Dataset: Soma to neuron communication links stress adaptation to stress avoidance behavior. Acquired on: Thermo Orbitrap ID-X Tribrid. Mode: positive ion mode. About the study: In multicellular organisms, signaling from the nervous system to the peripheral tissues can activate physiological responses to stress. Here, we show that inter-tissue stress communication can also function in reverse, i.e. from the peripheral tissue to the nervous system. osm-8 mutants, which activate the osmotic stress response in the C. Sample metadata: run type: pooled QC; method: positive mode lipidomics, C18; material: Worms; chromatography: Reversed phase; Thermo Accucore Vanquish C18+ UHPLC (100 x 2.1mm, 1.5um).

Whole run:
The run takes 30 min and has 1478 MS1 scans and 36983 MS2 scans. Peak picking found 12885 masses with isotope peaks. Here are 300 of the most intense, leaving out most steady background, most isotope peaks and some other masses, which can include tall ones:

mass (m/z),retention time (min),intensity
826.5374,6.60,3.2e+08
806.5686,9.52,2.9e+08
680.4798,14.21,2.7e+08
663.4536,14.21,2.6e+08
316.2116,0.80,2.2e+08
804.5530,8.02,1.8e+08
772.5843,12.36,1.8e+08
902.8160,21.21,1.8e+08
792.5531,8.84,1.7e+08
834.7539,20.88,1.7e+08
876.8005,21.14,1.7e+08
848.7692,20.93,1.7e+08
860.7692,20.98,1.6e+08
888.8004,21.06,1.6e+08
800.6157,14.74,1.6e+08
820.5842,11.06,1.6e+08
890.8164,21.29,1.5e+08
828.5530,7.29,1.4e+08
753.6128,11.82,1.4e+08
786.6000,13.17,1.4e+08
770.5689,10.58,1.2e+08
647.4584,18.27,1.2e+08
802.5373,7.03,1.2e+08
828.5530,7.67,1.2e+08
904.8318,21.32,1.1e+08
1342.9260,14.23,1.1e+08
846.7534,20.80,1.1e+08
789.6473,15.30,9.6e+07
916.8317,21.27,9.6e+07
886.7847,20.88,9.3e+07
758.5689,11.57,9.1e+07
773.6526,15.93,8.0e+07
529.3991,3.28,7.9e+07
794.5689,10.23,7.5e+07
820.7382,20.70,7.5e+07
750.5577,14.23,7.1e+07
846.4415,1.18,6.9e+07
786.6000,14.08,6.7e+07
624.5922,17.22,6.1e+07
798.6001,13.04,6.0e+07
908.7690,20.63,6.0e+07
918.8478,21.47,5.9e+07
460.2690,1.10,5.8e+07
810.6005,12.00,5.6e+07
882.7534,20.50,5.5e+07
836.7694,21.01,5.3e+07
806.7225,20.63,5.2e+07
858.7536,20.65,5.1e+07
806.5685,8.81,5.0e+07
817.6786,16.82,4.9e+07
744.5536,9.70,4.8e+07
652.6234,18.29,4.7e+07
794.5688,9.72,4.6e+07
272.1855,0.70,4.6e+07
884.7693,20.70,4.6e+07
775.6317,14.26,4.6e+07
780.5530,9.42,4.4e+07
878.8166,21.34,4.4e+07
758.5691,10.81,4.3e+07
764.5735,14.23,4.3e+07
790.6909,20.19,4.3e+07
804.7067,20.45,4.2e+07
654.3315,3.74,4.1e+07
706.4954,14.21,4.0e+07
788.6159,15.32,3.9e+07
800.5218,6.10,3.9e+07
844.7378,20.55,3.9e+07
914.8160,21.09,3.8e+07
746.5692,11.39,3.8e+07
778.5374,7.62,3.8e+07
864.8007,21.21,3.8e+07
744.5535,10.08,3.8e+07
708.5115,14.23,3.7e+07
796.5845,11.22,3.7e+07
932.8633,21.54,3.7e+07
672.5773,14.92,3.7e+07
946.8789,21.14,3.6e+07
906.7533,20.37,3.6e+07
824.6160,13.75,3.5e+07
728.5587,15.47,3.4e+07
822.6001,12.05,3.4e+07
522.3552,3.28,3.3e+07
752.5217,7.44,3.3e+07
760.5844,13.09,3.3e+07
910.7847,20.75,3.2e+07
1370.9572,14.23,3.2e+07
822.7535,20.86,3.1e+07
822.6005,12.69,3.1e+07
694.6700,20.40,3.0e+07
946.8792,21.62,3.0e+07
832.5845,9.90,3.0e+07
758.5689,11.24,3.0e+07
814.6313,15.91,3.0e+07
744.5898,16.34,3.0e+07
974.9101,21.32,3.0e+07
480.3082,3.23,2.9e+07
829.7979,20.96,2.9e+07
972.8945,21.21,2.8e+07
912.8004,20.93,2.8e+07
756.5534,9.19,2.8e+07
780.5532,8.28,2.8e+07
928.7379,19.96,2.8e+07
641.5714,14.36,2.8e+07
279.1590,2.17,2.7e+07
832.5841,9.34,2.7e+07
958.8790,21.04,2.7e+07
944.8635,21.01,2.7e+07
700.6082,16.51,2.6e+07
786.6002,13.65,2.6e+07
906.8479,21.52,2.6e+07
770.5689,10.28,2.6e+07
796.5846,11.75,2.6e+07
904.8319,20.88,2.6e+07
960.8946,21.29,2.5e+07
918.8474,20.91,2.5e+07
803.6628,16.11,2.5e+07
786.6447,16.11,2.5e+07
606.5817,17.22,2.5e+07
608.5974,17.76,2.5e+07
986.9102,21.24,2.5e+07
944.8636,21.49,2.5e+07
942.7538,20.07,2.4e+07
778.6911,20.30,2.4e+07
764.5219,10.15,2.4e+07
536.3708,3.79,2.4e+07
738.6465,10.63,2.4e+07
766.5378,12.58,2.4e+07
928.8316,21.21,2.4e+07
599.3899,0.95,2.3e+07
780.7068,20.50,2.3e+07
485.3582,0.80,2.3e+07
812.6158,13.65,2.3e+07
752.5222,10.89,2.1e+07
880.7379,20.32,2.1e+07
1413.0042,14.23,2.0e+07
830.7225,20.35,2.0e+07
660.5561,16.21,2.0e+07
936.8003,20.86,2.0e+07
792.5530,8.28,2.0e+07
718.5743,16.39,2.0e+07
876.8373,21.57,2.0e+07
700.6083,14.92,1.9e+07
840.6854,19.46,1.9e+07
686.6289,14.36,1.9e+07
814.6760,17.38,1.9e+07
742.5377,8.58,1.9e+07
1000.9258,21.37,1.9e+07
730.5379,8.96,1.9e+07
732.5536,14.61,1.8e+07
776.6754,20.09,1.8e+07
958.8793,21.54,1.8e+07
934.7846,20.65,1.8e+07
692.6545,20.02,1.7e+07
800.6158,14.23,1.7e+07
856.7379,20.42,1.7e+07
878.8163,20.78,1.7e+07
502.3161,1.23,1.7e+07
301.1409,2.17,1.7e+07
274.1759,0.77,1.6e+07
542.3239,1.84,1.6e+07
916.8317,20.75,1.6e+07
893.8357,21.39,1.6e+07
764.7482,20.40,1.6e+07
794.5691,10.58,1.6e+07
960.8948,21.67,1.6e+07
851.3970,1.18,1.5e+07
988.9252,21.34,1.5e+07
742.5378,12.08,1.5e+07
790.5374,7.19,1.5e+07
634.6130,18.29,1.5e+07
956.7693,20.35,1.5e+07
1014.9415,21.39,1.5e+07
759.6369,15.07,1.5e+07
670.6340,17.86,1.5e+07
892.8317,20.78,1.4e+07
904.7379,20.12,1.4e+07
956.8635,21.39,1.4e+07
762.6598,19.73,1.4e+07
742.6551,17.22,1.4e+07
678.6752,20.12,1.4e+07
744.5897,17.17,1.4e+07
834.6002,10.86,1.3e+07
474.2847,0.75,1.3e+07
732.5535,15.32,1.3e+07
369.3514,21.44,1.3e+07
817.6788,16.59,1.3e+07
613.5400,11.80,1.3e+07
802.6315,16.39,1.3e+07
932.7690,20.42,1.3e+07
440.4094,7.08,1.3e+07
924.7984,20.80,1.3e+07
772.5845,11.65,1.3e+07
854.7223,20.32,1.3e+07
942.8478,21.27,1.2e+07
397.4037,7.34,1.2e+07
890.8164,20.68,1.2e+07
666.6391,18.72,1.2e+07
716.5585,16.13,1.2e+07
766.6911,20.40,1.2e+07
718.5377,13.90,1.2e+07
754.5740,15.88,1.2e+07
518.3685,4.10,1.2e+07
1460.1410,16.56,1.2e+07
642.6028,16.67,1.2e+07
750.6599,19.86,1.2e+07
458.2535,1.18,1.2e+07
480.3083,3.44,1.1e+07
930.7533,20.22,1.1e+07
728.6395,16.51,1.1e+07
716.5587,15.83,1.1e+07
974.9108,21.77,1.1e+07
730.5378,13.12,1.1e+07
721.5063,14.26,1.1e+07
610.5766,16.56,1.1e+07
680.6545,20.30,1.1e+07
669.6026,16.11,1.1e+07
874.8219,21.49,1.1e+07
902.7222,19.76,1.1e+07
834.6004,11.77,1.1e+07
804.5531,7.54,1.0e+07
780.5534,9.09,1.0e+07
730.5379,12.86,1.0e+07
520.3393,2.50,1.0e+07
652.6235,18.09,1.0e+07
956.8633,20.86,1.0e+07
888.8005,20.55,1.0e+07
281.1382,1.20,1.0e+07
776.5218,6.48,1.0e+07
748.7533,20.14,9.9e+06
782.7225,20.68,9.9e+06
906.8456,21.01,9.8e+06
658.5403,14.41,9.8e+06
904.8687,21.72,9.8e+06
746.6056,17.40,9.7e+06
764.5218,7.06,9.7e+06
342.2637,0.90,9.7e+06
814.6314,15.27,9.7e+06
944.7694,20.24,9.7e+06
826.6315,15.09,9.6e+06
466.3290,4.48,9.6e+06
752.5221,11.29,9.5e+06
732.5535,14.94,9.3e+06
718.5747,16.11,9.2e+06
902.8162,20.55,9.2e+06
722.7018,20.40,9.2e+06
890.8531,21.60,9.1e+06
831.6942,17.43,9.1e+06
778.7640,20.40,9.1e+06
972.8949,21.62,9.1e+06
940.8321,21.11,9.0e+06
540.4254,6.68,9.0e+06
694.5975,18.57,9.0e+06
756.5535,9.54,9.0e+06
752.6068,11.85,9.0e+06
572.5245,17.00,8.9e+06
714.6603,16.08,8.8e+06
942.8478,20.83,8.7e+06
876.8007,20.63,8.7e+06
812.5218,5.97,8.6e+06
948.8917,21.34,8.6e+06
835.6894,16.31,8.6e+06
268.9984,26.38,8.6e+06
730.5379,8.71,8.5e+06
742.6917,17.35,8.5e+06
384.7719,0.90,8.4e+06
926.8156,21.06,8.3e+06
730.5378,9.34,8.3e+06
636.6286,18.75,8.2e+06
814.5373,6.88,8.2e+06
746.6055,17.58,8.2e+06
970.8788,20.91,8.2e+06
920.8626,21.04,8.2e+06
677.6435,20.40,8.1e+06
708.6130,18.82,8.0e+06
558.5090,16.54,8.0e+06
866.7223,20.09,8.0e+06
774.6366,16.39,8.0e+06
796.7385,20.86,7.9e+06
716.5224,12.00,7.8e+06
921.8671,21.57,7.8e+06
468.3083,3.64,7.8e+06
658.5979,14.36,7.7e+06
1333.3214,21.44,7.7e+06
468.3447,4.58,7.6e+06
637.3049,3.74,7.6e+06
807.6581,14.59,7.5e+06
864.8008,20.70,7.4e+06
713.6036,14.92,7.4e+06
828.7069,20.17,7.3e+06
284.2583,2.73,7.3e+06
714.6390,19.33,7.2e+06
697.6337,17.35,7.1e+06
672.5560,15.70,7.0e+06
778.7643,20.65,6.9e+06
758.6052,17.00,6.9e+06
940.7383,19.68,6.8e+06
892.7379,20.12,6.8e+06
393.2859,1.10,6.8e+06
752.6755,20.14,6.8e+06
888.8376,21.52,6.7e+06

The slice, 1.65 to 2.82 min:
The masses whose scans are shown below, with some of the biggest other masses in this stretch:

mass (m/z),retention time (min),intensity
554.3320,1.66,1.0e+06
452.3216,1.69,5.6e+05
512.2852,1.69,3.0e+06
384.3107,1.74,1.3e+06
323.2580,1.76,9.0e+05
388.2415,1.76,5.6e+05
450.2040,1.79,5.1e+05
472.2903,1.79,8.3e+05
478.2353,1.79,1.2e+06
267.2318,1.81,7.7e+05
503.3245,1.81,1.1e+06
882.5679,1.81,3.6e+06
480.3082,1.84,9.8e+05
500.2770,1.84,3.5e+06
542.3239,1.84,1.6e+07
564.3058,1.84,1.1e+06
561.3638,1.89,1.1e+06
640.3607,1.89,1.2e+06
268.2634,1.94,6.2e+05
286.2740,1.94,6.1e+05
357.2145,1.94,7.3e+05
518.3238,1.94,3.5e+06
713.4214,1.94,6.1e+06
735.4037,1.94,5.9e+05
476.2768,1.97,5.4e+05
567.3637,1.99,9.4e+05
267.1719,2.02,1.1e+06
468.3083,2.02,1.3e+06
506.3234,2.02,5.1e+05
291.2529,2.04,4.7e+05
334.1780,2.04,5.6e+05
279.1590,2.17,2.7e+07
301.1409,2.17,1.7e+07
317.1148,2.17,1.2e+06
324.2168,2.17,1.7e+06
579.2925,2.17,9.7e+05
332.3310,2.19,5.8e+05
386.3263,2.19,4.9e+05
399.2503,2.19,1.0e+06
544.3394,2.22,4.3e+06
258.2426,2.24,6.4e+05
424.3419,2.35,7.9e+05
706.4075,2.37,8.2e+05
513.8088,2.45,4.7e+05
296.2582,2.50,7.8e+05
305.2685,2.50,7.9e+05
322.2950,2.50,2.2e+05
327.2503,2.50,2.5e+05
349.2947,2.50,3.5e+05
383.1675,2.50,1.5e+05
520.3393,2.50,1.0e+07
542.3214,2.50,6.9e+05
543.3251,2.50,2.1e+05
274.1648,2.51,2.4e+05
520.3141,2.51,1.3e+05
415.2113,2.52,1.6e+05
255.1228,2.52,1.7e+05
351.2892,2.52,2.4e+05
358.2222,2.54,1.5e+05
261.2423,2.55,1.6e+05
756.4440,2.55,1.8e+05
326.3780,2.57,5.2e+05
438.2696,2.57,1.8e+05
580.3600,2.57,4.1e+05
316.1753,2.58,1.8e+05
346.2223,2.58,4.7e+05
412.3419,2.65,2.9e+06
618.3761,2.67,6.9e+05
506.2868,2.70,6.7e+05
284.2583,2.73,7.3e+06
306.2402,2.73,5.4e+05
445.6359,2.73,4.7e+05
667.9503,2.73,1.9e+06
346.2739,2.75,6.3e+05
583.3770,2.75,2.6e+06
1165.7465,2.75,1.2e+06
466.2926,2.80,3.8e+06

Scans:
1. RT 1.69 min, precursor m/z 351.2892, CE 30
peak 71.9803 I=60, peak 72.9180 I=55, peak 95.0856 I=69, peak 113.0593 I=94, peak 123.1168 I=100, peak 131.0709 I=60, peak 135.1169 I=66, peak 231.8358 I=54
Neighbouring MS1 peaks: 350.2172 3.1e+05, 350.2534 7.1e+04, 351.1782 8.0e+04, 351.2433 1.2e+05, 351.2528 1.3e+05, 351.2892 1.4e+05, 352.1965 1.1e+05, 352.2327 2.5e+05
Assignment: Best ion formula, uncertain: C22H39O3+. (p = 0.82) The spectrum may be mixed.
Possible structures for C22H38O3 [M+H]+ (probability):
- 1,3-Cyclohexanedione, 2-(1-oxohexadecyl)-, CCCCCCCCCCCCCCCC(=O)C1C(=O)CCCC1=O 0.22
- [(2E,4E)-hexa-2,4-dienoyl] hexadecanoate, CC=CC=CC(=O)OC(=O)CCCCCCCCCCCCCCC 0.17
- (3-oxocyclohexen-1-yl) hexadecanoate, CCCCCCCCCCCCCCCC(=O)OC1=CC(=O)CCC1 0.05
- C=C1CCC2C(C)(C)CCCC2(C)C1CCC(C)C(O)COC(C)=O 0.04
- none of these 0.52
Fragment ions:
- 95.0856 = C7H11+
- 113.0593 = C6H9O2+
- 123.1168 = C9H15+
- 131.0709 = C6H11O3+
- 135.1169 = C10H15+

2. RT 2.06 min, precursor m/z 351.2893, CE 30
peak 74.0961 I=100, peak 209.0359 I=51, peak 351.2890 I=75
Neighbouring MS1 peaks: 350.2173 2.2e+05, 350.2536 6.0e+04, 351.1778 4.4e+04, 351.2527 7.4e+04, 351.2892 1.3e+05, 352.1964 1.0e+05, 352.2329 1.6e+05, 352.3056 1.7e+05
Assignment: Best ion formula, uncertain: C22H39O3+. This scan alone may not settle the call. The spectrum may be mixed.

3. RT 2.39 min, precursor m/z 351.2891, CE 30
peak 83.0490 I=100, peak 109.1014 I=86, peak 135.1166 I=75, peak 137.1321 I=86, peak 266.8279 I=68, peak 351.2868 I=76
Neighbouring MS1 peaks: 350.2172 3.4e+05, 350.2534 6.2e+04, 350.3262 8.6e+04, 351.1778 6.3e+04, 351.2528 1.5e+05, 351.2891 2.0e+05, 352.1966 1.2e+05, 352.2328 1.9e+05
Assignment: Ion formula C22H39O3+; adduct and structure open. (p = 0.91).
Possible structures for C22H38O3 [M+H]+ (probability):
- Tornabeatin A, CCCCCCC=CCCCCCCCC=C1CC(C)(CO)OC1=O 0.09
- 3,7-dimethylocta-1,6-dien-3-yl 3-oxododecanoate, C=CC(C)(CCC=C(C)C)OC(=O)CC(=O)CCCCCCCCC 0.06
- CC(=O)OCC1CCOC2(C)CCC3C(C)(C)CCCC3(C)C2CC1 0.05
- none of these 0.80
Fragment ions:
- 83.0490 = C5H7O+
- 109.1014 = C8H13+
- 135.1166 = C10H15+
- 137.1321 = C10H17+
- 351.2868 = precursor

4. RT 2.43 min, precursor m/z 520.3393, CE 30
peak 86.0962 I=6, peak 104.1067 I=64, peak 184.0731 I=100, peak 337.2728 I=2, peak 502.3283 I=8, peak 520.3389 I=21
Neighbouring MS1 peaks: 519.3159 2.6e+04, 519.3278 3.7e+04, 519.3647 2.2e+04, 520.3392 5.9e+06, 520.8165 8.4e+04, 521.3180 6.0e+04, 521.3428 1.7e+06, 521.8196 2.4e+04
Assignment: Lipid: LPC 18:2 (C26H50NO7P, [M+H]+).
Fragment ions:
- 86.0962 = C5H12N+
- 104.1067 = C5H14NO+
- 184.0731 = C5H15NO4P+
- 502.3283 = C26H49NO6P+
- 520.3389 = precursor

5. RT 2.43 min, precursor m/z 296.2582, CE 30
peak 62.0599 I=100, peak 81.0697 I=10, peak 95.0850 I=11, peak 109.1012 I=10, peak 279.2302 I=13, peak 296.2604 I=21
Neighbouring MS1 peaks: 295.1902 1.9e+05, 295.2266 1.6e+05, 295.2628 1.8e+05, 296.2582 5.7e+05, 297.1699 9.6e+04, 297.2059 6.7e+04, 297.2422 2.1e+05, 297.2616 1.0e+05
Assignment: N-acylethanolamine; NAE 16:2; C18H33NO2; [M+H]+. The chain is known only by its carbons and double bonds.
Fragment ions:
- 62.0599 = C2H8NO+
- 81.0697 = C6H9+
- 95.0850 = C7H11+
- 109.1012 = C8H13+
- 296.2604 = precursor

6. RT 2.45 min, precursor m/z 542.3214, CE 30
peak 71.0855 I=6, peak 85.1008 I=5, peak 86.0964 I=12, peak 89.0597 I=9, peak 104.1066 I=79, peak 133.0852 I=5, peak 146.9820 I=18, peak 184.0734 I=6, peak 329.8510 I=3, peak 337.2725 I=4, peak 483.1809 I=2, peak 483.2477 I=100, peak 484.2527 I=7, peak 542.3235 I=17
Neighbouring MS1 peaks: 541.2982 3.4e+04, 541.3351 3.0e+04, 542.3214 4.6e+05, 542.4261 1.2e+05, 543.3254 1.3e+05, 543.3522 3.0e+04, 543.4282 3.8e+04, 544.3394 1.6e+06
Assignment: Appears at about the same time as scan 4, and the two masses fit one molecule, C26H50NO7P, as [M+H]+ there and [M+Na]+ here. The ion is then C26H50NNaO7P+.
Fragment ions:
- 71.0855 = C5H11+
- 85.1008 = C6H13+
- 86.0964 = C5H12N+
- 104.1066 = C5H14NO+
- 146.9820 = C2H5NaO4P+
- 483.2477 = C23H41NaO7P+
- 542.3235 = precursor

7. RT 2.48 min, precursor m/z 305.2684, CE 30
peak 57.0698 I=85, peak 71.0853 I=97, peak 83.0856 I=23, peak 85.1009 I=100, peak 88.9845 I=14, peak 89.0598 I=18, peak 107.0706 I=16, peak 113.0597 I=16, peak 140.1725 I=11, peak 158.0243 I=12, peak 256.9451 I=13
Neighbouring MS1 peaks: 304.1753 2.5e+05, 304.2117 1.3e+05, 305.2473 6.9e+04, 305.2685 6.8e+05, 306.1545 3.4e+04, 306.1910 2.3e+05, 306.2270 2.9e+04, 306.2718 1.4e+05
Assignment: C17H37O4+; most likely C17H36O4 as [M+H]+. No structure assigned. (p = 0.98). Class: Organooxygen compounds.
Possible structures for C17H36O4 [M+H]+ (probability):
- 2-[2-(2-undecoxyethoxy)ethoxy]ethanol, CCCCCCCCCCCOCCOCCOCCO 0.17
- 2-[2-[2-(8-methyldecoxy)ethoxy]ethoxy]ethanol, CCC(C)CCCCCCCOCCOCCOCCO 0.13
- none of these 0.70
Fragment ions:
- 57.0698 = C4H9+
- 71.0853 = C5H11+
- 83.0856 = C6H11+
- 85.1009 = C6H13+
- 107.0706 = C4H11O3+
- 113.0597 = C6H9O2+

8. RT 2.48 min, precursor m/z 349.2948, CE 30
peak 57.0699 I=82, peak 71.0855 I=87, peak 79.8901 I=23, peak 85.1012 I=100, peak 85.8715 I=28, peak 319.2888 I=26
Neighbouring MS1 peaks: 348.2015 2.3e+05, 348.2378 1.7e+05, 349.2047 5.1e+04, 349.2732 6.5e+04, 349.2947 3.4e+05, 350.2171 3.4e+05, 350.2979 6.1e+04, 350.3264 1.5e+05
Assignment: Ion formula C19H41O5+; adduct and structure open. (p = 0.98).
Fragment ions:
- 57.0699 = C4H9+
- 71.0855 = C5H11+
- 85.1012 = C6H13+

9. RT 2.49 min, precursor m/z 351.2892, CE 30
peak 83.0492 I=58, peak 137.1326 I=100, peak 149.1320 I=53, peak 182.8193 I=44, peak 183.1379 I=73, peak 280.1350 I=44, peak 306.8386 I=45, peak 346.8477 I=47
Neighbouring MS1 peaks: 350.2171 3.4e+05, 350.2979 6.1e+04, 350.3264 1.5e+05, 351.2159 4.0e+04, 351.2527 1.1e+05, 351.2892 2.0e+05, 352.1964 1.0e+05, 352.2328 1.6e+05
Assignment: Best ion formula, uncertain: C22H39O3+. (p = 0.71) The spectrum may be mixed.
Fragment ions:
- 83.0492 = C5H7O+
- 137.1326 = C10H17+
- 149.1320 = C11H17+
- 183.1379 = C11H19O2+

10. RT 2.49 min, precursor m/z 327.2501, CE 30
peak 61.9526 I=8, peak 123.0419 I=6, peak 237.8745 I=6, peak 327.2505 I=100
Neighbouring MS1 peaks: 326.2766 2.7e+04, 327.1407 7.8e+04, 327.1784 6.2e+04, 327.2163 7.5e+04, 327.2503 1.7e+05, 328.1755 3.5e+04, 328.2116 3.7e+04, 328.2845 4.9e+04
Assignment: Elutes with scan 7, and the two masses fit one molecule, C17H36O4, as [M+H]+ there and [M+Na]+ here. The ion is then C17H36NaO4+.

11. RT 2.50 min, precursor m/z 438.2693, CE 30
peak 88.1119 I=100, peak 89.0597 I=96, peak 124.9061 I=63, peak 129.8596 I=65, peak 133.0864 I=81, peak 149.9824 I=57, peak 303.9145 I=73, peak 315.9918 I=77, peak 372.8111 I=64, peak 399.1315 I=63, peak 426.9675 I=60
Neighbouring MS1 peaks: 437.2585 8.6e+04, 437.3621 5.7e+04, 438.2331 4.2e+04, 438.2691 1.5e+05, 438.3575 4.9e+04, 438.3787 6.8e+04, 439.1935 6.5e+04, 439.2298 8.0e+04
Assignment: Best ion formula, uncertain: C20H40NO9+. Another ion of the same compound would help confirm this. Much of the strong signal is not assigned to this ion. The spectrum may be mixed.

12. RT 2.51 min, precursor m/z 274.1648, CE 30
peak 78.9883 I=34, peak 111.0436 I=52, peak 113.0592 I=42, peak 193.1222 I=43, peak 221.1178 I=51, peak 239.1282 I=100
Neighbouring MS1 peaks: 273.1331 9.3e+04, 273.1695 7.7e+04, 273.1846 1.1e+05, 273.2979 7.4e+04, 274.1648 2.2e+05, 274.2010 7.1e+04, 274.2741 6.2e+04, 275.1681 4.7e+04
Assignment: C13H24NO5+; most likely C13H20O5 as [M+NH4]+. No structure assigned. (p = 0.96).
Fragment ions:
- 111.0436 = C6H7O2+
- 113.0592 = C6H9O2+
- 193.1222 = C12H17O2+
- 221.1178 = C13H17O3+
- 239.1282 = C13H19O4+

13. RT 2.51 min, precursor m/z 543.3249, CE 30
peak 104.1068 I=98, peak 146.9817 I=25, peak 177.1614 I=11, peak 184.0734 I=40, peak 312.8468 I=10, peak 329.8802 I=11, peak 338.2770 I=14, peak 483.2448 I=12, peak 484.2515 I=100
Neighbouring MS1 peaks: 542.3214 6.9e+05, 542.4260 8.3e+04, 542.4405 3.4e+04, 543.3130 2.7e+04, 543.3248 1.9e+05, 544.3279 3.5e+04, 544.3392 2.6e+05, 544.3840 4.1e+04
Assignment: Ion formula C26H50NNaO7P+; adduct and structure open. (p = 0.97) Class: Glycerophospholipids. The selected precursor is its M+1 isotope peak.

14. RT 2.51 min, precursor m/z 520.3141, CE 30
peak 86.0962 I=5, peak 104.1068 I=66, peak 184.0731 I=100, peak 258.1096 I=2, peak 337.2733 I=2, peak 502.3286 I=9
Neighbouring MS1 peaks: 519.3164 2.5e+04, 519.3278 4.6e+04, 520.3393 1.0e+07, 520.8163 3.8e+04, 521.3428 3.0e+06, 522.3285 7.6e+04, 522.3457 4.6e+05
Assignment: Small ions: 104.1068 C5H14NO+, 86.0962 C5H12N+. Possible markers: 104.1068 (choline). Ranked ion formulas (unconfirmed): C29H43N3NaO4+ 0.22. The spectrum may be mixed.

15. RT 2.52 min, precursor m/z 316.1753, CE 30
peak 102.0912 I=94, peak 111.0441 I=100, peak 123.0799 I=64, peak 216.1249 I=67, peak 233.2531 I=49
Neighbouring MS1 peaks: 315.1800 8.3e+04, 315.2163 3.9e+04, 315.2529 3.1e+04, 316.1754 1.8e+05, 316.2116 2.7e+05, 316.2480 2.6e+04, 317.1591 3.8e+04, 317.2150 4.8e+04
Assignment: Best ion formula, uncertain: C15H26NO6+. This scan alone may not settle the call. (p = 0.78) The spectrum may be mixed.
Fragment ions:
- 102.0912 = C5H12NO+
- 111.0441 = C6H7O2+
- 123.0799 = C8H11O+

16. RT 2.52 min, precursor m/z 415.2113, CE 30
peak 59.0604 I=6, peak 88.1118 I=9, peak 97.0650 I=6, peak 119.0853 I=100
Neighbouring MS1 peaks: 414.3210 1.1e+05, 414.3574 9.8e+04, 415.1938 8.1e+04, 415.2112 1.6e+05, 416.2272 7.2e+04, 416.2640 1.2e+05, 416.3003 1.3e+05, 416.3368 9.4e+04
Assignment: Best ion formula, uncertain: C24H31O6+. (p = 0.66) The spectrum may be mixed.
Possible structures (probability):
- Schizandrin, COc1cc2c(c(OC)c1OC)-c1c(cc(OC)c(OC)c1OC)CC(C)(O)C(C)C2 as [M+H-H2O]+ 0.26
- Dimethyldibenzylidene sorbitol, Cc1ccc(C2OC3COC(c4ccc(C)c(C)c4)OC3C(C(O)CO)O2)cc1C as [M+H]+ 0.04
- none of these 0.70
Fragment ions:
- 97.0650 = C6H9O+
- 119.0853 = C9H11+

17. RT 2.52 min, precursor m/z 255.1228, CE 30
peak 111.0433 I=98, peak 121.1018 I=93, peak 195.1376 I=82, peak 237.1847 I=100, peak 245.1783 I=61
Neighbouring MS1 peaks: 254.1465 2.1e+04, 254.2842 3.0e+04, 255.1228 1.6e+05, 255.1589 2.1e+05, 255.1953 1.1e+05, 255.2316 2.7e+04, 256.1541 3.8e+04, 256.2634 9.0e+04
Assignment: Best ion formula, uncertain: C13H19O5+. This scan alone may not settle the call. (p = 0.88) The spectrum may be mixed.
Fragment ions:
- 111.0433 = C6H7O2+
- 121.1018 = C9H13+

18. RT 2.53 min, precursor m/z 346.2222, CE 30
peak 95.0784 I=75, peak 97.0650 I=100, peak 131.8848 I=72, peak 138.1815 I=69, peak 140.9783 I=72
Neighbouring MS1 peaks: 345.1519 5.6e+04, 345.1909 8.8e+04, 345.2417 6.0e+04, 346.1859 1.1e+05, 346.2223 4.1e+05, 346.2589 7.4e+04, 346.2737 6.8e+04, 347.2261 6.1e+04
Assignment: Best ion formula, uncertain: C17H32NO6+. Much of the strong signal is not assigned to this ion.

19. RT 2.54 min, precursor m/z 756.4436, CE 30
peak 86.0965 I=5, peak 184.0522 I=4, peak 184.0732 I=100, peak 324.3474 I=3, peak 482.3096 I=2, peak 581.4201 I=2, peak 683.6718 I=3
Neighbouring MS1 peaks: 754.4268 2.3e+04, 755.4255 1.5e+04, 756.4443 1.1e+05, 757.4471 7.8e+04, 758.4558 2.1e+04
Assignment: Small ions: 86.0965 C5H12N+. Ranked ion formulas (unconfirmed): C39H67NO11P+ 0.40.

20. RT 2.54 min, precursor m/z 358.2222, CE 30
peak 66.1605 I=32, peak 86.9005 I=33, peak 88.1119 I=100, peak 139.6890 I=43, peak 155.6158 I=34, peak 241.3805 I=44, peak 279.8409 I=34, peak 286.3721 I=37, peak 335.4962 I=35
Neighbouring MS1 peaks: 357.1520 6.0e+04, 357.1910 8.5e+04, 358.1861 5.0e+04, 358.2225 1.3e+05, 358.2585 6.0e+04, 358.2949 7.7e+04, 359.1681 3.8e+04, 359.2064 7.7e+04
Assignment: Best ion formula, uncertain: C18H32NO6+. Another ion of the same compound would help confirm this. Much of the strong signal is not assigned to this ion. The spectrum may be mixed.

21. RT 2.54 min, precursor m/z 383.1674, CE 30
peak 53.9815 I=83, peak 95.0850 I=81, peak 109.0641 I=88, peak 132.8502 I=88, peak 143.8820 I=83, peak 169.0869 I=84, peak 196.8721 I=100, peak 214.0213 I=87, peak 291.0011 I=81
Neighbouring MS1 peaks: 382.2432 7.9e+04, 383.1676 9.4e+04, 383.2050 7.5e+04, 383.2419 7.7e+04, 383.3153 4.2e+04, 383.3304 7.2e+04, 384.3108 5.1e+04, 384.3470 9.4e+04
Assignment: Ion formula C17H28NaO8+; adduct and structure open. Another ion of the same compound would help confirm this. The spectrum may be mixed.

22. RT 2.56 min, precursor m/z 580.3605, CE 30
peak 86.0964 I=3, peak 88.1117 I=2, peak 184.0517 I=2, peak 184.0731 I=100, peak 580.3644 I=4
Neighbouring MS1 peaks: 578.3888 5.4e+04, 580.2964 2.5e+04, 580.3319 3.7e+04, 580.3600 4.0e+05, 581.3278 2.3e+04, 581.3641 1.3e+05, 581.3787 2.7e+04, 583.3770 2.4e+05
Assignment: A weak lead: PC 20:1;O, C28H54NO9P, [M+H]+. This scan alone may not settle the call. (p = 0.52).
Fragment ions:
- 184.0731 = C5H15NO4P+
- 580.3644 = precursor

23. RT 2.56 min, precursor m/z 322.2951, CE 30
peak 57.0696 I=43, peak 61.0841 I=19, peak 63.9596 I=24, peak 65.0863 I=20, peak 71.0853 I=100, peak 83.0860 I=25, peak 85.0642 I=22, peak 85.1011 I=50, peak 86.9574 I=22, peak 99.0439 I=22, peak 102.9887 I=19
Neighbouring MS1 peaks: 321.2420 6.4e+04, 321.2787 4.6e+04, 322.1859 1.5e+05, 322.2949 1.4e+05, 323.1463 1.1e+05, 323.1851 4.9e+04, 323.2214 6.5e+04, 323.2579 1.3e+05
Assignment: Comes out with scan 7, and the two masses fit one molecule, C17H36O4, as [M+H]+ there and [M+NH4]+ here. That would make the ion C17H40NO4+.
Possible structures for C17H36O4 [M+NH4]+ (probability):
- 2-[2-[2-(8-methyldecoxy)ethoxy]ethoxy]ethanol, CCC(C)CCCCCCCOCCOCCOCCO 0.07
- 2-[2-(2-undecoxyethoxy)ethoxy]ethanol, CCCCCCCCCCCOCCOCCOCCO 0.05
- none of these 0.88
Fragment ions:
- 57.0696 = C4H9+
- 71.0853 = C5H11+
- 83.0860 = C6H11+
- 85.0642 = C5H9O+
- 85.1011 = C6H13+
- 99.0439 = C5H7O2+

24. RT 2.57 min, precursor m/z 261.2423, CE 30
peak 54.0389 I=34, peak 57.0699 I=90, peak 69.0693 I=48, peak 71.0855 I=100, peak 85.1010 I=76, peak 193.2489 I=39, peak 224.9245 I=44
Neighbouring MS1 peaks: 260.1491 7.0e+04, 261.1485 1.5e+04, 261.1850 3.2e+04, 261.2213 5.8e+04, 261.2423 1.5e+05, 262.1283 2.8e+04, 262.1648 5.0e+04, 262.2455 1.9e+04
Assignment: C15H33O3+; most likely C15H32O3 as [M+H]+. No structure assigned. (p = 0.92).
Fragment ions:
- 57.0699 = C4H9+
- 69.0693 = C5H9+
- 71.0855 = C5H11+
- 85.1010 = C6H13+

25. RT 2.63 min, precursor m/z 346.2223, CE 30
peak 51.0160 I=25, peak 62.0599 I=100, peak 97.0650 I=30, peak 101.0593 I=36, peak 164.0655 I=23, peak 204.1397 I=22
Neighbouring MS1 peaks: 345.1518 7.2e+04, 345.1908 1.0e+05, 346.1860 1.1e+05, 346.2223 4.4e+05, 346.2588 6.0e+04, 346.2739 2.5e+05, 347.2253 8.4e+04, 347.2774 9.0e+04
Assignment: Best ion formula, uncertain: C17H32NO6+. This scan alone may not settle the call. (p = 0.89) The spectrum may be mixed.
Fragment ions:
- 62.0599 = C2H8NO+
- 97.0650 = C6H9O+
- 101.0593 = C5H9O2+

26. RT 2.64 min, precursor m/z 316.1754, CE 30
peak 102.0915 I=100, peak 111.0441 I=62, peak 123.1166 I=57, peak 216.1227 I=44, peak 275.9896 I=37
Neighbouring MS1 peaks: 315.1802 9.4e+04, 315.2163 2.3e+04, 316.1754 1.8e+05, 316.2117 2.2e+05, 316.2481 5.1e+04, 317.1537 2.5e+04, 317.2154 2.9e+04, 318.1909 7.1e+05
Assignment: Best ion formula, uncertain: C15H26NO6+. (p = 0.54) The spectrum may be mixed.
Fragment ions:
- 102.0915 = C5H12NO+
- 111.0441 = C6H7O2+
- 123.1166 = C9H15+
- 216.1227 = C10H18NO4+

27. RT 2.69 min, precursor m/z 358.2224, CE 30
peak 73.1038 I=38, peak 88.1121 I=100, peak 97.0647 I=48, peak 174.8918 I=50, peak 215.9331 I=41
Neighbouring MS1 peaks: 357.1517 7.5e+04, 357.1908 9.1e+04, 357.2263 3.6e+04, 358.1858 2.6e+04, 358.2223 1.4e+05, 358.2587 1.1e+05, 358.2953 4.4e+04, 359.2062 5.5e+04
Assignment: Ion formula C18H32NO6+; adduct and structure open. Another ion of the same compound would help confirm this. (p = 0.91).
Fragment ions:
- 88.1121 = C5H14N+
- 97.0647 = C6H9O+

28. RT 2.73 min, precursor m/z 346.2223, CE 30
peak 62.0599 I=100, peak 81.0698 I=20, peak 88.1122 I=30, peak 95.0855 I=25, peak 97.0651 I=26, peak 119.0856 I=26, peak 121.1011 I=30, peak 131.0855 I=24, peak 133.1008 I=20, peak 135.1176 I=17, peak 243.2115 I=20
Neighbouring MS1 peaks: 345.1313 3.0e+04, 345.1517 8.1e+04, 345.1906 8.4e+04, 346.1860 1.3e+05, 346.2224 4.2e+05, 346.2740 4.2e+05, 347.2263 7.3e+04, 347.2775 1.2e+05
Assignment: Best ion formula, uncertain: C17H32NO6+. (p = 0.72) The spectrum may be mixed.
Fragment ions:
- 62.0599 = C2H8NO+
- 81.0698 = C6H9+
- 88.1122 = C5H14N+
- 95.0855 = C7H11+
- 97.0651 = C6H9O+
- 119.0856 = C9H11+
- 121.1011 = C9H13+
- 131.0855 = C10H11+
- 133.1008 = C10H13+

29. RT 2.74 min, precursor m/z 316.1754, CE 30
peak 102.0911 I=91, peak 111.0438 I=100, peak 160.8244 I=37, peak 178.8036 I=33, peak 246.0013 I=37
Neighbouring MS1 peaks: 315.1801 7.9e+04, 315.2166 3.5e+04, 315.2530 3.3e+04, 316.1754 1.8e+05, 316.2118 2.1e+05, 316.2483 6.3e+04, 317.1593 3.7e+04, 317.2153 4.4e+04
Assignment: Best ion formula, uncertain: C15H26NO6+. (p = 0.72) The spectrum may be mixed.
Fragment ions:
- 102.0911 = C5H12NO+
- 111.0438 = C6H7O2+

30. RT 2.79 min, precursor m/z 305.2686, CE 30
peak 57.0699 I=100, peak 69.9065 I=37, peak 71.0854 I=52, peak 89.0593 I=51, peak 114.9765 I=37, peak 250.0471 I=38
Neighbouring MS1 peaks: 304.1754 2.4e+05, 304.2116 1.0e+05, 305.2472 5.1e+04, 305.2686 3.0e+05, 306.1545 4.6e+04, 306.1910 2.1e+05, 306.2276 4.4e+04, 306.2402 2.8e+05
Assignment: C17H37O4+; most likely C17H36O4 as [M+H]+. No structure assigned. (p = 0.90).
Possible structures for C17H36O4 [M+H]+ (probability):
- 2-[2-(2-undecoxyethoxy)ethoxy]ethanol, CCCCCCCCCCCOCCOCCOCCO 0.43
- CCCCCCCCCCOCCCOCCOCCO (in silico) 0.03
- 2-[2-[2-(3-methyldecoxy)ethoxy]ethoxy]ethanol, CCCCCCCC(C)CCOCCOCCOCCO 0.03
- none of these 0.51
Fragment ions:
- 57.0699 = C4H9+
- 71.0854 = C5H11+

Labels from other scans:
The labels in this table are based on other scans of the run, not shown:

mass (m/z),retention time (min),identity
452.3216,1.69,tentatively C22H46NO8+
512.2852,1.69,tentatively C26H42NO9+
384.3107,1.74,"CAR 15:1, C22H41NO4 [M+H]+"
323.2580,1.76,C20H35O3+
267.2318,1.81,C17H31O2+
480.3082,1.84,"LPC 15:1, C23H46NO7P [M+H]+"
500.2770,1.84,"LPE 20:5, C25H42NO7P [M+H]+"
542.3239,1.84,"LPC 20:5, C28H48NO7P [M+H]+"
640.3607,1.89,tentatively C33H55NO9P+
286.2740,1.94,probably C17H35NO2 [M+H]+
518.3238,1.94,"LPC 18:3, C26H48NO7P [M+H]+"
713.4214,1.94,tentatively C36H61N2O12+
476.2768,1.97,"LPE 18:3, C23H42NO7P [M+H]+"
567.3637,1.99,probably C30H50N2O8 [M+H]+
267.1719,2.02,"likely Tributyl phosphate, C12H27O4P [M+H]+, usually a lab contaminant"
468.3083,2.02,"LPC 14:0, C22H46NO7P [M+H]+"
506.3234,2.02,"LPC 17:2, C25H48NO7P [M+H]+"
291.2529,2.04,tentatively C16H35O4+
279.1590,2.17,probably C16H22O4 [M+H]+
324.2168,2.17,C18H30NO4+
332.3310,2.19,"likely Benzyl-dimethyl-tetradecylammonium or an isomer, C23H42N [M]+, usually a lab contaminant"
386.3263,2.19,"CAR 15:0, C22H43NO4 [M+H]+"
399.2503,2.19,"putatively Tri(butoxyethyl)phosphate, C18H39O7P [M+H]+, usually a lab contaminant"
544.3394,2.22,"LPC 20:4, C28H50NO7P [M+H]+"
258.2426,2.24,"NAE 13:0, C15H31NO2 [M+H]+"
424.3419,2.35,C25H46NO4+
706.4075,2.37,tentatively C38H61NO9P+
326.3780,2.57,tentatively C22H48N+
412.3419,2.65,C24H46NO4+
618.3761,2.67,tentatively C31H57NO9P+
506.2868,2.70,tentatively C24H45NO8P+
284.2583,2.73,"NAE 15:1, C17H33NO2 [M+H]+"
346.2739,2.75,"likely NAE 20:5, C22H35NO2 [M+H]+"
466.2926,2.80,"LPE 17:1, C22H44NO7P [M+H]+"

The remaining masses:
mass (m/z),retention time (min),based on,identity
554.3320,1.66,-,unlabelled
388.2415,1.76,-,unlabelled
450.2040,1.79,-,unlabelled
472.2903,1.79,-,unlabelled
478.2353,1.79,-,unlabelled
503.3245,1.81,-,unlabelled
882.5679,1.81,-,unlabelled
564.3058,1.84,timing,probably [M+Na]+ of the molecule that gives 542.3239 (LPC 20:5)
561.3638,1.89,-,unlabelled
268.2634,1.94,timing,probably [M+H-H2O]+ of the molecule that gives 286.2740 (C17H35NO2)
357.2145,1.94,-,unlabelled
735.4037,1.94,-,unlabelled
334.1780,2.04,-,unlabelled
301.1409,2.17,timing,probably [M+Na]+ of the molecule that gives 279.1590 (C16H22O4)
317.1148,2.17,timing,probably [M+K]+ of the molecule that gives 279.1590 (C16H22O4)
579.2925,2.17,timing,probably [2M+Na]+ of the molecule that gives 279.1590 (C16H22O4)
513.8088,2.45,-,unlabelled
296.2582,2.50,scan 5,"NAE 16:2, C18H33NO2 [M+H]+"
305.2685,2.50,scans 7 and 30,probably C17H36O4 [M+H]+
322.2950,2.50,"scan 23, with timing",probably [M+NH4]+ of the molecule that gives 305.2685 (C17H36O4)
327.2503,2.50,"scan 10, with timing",probably [M+Na]+ of the molecule that gives 305.2685 (C17H36O4)
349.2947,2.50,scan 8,C19H41O5+
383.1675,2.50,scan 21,probably C17H28NaO8+ (the spectrum may be mixed)
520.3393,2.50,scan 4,"LPC 18:2, C26H50NO7P [M+H]+"
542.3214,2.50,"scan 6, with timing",probably [M+Na]+ of the molecule that gives 520.3393 (LPC 18:2)
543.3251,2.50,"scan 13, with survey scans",probably an isotope peak of 542.3214
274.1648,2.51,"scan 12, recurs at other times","probably C13H20O5 [M+NH4]+ (perhaps background, or a peak's tail)"
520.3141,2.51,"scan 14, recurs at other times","unlabelled (perhaps background, or a peak's tail)"
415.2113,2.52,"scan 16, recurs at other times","tentatively C24H31O6+ (the spectrum may be mixed) (perhaps background, or a peak's tail)"
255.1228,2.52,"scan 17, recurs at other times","tentatively C13H19O5+ (the spectrum may be mixed) (perhaps background, or a peak's tail)"
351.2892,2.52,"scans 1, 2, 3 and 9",tentatively C22H39O3+ (the spectrum may be mixed)
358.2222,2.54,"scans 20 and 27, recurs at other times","tentatively C18H32NO6+ (the spectrum may be mixed) (perhaps background, or a peak's tail)"
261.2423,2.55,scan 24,probably C15H32O3 [M+H]+
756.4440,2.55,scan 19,unlabelled
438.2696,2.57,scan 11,tentatively C20H40NO9+ (the spectrum may be mixed)
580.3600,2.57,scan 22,"tentatively PC 20:1;O, C28H54NO9P [M+H]+"
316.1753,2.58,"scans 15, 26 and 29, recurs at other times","tentatively C15H26NO6+ (the spectrum may be mixed) (perhaps background, or a peak's tail)"
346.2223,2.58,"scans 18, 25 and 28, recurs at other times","tentatively C17H32NO6+ (the spectrum may be mixed) (perhaps background, or a peak's tail)"
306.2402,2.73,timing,probably [M+Na]+ of the molecule that gives 284.2583 (NAE 15:1)
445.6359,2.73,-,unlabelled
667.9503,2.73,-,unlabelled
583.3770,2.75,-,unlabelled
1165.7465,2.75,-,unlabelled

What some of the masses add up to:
- At 1.84 min, 2 masses probably come from one molecule, LPC 20:5 (C28H48NO7P): 542.3239 [M+H]+ and 564.3058 [M+Na]+.
- At 1.94 min, 2 masses probably come from one molecule, C17H35NO2: 286.2740 [M+H]+ and 268.2634 [M+H-H2O]+.
- At 2.17 min, 4 masses probably come from one molecule, C16H22O4: 279.1590 [M+H]+, 301.1409 [M+Na]+, 317.1148 [M+K]+ and 579.2925 [2M+Na]+.
- At 2.50 min, 2 masses probably come from one molecule, LPC 18:2 (C26H50NO7P): 520.3393 [M+H]+ and 542.3214 [M+Na]+.
- At 2.50 min, 3 masses probably come from one molecule, C17H36O4: 305.2685 [M+H]+, 327.2503 [M+Na]+ and 322.2950 [M+NH4]+.
- At 2.73 min, 2 masses probably come from one molecule, NAE 15:1 (C17H33NO2): 284.2583 [M+H]+ and 306.2402 [M+Na]+.